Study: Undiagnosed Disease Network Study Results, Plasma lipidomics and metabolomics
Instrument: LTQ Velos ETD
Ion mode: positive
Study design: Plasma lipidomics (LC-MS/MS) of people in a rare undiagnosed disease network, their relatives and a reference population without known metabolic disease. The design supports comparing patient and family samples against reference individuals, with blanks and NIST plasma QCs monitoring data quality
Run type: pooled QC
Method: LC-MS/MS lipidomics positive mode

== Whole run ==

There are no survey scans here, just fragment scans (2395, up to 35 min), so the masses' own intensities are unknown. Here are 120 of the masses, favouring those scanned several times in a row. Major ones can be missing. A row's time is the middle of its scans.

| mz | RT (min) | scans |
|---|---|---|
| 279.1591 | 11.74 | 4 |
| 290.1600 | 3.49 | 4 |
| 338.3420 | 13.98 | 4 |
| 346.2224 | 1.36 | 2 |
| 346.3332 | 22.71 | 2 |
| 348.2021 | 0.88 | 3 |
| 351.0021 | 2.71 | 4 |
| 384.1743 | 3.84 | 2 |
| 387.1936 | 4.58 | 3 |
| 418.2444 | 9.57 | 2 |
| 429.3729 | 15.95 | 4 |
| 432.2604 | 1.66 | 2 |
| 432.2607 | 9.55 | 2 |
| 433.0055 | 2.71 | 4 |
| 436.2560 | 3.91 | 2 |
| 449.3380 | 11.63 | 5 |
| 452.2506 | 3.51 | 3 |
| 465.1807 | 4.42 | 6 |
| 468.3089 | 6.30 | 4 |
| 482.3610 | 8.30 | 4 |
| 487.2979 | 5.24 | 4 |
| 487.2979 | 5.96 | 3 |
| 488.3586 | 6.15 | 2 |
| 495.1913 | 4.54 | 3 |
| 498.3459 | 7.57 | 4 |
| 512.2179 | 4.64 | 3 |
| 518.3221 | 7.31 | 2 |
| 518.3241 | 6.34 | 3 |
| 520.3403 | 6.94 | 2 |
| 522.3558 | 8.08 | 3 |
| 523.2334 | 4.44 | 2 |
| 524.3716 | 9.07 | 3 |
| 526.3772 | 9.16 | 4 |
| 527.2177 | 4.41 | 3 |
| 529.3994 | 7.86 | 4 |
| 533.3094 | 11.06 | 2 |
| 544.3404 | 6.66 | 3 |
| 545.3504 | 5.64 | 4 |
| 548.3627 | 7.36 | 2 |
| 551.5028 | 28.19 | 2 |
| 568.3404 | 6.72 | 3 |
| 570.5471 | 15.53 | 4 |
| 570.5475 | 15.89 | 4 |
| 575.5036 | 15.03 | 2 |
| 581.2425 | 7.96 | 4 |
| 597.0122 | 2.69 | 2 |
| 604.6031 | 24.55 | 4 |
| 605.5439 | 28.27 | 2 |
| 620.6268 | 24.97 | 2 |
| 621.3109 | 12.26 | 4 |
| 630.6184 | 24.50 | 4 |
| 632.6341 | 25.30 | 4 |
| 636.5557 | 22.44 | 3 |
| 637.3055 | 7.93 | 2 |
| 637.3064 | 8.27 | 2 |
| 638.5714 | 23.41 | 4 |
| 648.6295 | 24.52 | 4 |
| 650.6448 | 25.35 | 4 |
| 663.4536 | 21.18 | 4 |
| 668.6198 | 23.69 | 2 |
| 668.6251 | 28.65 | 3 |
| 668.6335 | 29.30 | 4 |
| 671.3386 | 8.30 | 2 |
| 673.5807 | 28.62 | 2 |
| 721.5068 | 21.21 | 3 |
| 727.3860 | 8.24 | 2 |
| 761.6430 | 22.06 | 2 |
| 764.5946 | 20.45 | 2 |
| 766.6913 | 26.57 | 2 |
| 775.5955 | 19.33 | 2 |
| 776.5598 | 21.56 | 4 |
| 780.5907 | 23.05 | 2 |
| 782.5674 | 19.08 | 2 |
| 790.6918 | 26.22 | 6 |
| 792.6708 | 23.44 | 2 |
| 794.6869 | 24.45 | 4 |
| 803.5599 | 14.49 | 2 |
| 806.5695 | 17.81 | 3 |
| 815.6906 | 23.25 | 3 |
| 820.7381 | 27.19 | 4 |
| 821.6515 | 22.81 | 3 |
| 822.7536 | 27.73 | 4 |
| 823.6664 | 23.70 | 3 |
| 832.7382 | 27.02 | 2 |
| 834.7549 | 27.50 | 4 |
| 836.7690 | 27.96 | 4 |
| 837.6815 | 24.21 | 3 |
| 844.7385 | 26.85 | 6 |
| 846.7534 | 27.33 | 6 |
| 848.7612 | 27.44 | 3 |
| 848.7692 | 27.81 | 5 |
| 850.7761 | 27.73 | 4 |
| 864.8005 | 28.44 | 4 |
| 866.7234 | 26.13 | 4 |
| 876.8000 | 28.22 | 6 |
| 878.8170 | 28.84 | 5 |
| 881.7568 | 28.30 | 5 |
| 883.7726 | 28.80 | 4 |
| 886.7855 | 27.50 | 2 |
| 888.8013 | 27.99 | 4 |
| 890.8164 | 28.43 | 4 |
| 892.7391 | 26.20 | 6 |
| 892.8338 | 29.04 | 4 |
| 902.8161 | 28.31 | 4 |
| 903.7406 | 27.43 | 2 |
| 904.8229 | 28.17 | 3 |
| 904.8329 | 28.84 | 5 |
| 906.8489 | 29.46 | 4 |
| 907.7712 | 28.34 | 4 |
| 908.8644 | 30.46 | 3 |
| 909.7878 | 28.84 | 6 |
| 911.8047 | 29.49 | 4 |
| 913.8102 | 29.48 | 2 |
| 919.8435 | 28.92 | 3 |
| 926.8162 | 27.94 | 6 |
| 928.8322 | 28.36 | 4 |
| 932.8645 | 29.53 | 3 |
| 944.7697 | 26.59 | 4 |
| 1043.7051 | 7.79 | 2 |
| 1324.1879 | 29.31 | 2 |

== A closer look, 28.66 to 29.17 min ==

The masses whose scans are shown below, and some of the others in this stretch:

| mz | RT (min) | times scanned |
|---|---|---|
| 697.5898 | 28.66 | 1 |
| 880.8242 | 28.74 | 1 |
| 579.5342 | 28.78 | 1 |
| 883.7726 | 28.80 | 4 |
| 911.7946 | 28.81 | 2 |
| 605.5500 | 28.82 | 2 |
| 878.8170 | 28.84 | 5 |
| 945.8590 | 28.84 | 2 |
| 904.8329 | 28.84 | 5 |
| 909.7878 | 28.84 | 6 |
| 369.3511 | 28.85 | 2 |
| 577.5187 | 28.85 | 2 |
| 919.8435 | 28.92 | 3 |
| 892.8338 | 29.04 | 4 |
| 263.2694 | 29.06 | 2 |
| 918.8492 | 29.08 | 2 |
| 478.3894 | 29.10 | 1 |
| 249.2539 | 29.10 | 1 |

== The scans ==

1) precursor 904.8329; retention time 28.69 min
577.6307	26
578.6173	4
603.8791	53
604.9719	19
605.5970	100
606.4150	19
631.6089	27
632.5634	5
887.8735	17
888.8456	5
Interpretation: Ion formula probably C57H110NO6+.

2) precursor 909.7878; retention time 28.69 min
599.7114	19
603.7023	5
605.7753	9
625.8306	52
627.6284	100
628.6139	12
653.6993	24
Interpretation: C57H106NaO6+; most likely C57H106O6 as [M+Na]+. No structure assigned. Class: Glycerolipids. A better scan would help confirm this.
Fragment ions: 627.6284: C40H83O4+; 653.6993: C47H89+

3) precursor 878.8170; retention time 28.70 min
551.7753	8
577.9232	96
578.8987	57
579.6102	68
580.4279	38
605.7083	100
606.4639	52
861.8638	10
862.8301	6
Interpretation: Ion formula probably C55H108NO6+. Much of the strong signal is not assigned to this ion.

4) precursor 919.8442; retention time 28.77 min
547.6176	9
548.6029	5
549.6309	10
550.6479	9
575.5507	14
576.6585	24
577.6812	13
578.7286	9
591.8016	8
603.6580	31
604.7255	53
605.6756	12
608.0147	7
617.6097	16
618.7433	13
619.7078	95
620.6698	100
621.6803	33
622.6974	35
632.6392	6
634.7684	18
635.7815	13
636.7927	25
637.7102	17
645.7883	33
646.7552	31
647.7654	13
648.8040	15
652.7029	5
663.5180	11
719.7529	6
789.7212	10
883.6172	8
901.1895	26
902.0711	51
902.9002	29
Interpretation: Ion formula probably C57H111N2O6+. Another ion of the same compound would help confirm this.

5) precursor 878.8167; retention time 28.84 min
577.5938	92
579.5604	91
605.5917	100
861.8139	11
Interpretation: Ion formula probably C55H108NO6+.
Fragment ions: 577.5938: C39H77O2+

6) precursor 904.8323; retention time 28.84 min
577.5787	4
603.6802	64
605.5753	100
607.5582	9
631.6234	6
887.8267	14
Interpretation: Elutes with scan 2, and the two masses fit one molecule, C57H106O6, as [M+Na]+ there and [M+NH4]+ here. That would make the ion C57H110NO6+.
Fragment ions: 603.6802: C43H87+

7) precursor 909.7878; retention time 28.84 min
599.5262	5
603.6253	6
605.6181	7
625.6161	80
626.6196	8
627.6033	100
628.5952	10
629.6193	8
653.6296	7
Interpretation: C57H106NaO6+; most likely C57H106O6 as [M+Na]+. No structure assigned. A better scan would help confirm this.
Fragment ions: 599.5262: C36H71O6+; 625.6161: C40H81O4+; 627.6033: C41H80NaO2+; 629.6193: C41H82NaO2+

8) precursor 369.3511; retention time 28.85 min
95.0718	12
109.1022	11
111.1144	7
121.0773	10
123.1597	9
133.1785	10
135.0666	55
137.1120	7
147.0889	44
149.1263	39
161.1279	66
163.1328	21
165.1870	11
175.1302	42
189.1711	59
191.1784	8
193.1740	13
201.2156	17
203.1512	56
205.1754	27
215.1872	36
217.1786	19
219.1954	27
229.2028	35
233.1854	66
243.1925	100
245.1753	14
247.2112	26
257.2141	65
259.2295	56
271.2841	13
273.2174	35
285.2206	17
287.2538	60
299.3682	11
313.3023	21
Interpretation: Ion formula C27H45+; adduct and structure open. A better scan would help confirm this. Much of the strong signal is not assigned to this ion.

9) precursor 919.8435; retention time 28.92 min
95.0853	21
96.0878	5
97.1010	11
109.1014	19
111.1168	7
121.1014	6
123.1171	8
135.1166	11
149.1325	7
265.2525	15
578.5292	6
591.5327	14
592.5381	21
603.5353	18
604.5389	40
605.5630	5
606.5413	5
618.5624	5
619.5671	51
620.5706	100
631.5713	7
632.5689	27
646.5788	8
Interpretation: Ion formula probably C57H111N2O6+. Another ion of the same compound would help confirm this.
Fragment ions: 95.0853: C7H11+; 97.1010: C7H13+; 109.1014: C8H13+; 111.1168: C8H15+; 121.1014: C9H13+; 123.1171: C9H15+; 135.1166: C10H15+; 149.1325: C11H17+; 265.2525: C18H33O+; 603.5353: C39H71O4+; 605.5630: C38H73N2O3+; 619.5671: C40H75O4+; 646.5788: C41H76NO4+

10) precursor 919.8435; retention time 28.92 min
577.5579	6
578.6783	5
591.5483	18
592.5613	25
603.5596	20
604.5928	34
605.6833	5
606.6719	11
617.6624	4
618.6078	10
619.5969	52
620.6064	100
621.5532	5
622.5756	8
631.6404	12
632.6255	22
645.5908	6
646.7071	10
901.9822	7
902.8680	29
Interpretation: Ion formula probably C57H111N2O6+. Another ion of the same compound would help confirm this.

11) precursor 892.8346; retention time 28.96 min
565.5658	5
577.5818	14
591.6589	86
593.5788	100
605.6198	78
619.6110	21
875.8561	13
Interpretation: Ion formula C56H110NO6+; adduct and structure open. A better scan would help confirm this.

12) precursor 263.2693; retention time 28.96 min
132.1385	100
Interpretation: Ion formula probably C14H35N2O2+.
Fragment ions: 132.1385: C7H18NO+

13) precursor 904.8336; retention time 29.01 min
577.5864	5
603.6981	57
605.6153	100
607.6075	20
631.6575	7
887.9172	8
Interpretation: This mass peaks at the same time as that of scan 2, and together they fit one molecule, C57H106O6, as [M+Na]+ there and [M+NH4]+ here. The ion is then C57H110NO6+.

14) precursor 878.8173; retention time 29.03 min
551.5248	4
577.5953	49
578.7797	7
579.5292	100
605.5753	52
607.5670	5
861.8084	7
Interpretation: Ion formula C55H108NO6+; adduct and structure open.

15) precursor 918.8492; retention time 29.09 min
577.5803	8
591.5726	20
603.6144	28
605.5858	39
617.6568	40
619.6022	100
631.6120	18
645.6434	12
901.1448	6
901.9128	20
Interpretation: C58H112NO6+; most likely C58H108O6 as [M+NH4]+. No structure assigned.
Fragment ions: 591.5726: C39H75O3+; 605.5858: C40H77O3+; 619.6022: C41H79O3+

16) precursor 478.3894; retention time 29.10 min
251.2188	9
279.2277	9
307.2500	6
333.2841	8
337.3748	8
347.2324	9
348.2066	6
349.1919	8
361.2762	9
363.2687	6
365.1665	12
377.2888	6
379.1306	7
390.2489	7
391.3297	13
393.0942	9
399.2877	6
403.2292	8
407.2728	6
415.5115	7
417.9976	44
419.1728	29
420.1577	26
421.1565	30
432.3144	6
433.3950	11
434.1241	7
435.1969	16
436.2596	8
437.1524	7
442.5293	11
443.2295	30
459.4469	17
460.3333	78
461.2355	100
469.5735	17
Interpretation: Ion formula probably C29H52NO4+. A better scan would help confirm this.

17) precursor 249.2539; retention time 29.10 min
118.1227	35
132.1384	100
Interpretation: By mass alone: 132.1384 C7H18NO+, 118.1227 C6H16NO+.

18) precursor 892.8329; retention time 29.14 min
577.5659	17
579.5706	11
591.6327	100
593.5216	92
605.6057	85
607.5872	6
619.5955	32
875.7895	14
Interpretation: Ion formula probably C56H110NO6+.

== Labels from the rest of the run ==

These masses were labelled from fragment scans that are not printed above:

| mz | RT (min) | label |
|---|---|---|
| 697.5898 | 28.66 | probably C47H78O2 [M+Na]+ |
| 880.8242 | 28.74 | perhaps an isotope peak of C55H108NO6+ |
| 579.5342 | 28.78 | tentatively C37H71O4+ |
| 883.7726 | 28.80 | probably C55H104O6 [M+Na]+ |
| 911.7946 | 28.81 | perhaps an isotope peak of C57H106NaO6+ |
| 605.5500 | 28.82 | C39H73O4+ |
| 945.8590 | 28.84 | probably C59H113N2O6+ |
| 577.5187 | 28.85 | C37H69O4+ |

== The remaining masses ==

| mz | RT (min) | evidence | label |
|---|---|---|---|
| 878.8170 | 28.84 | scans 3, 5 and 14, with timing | probably [M+NH4]+ of the molecule that gives 883.7726 (C55H104O6) |
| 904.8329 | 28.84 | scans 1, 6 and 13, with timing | probably [M+NH4]+ of the molecule that gives 909.7878 (C57H106O6) |
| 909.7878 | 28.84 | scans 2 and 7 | probably C57H106O6 [M+Na]+ |
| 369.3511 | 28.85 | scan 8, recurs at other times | probably C27H45+ (the spectrum may be mixed) (perhaps background, or a peak's tail) |
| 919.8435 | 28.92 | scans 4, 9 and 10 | tentatively C57H111N2O6+ |
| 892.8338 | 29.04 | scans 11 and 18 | probably C56H110NO6+ |
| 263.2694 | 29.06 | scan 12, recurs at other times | tentatively C14H35N2O2+ (perhaps background, or a peak's tail) |
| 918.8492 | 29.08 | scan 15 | probably C58H108O6 [M+NH4]+ |
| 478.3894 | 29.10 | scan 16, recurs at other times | tentatively C29H52NO4+ (perhaps background, or a peak's tail) |
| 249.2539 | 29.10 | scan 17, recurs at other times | unknown (perhaps background, or a peak's tail) |

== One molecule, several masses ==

- At 28.80 min, 2 masses probably come from one molecule, C55H104O6: 883.7726 [M+Na]+ and 878.8170 [M+NH4]+.
- At 28.84 min, 2 masses probably come from one molecule, C57H106O6: 909.7878 [M+Na]+ and 904.8329 [M+NH4]+.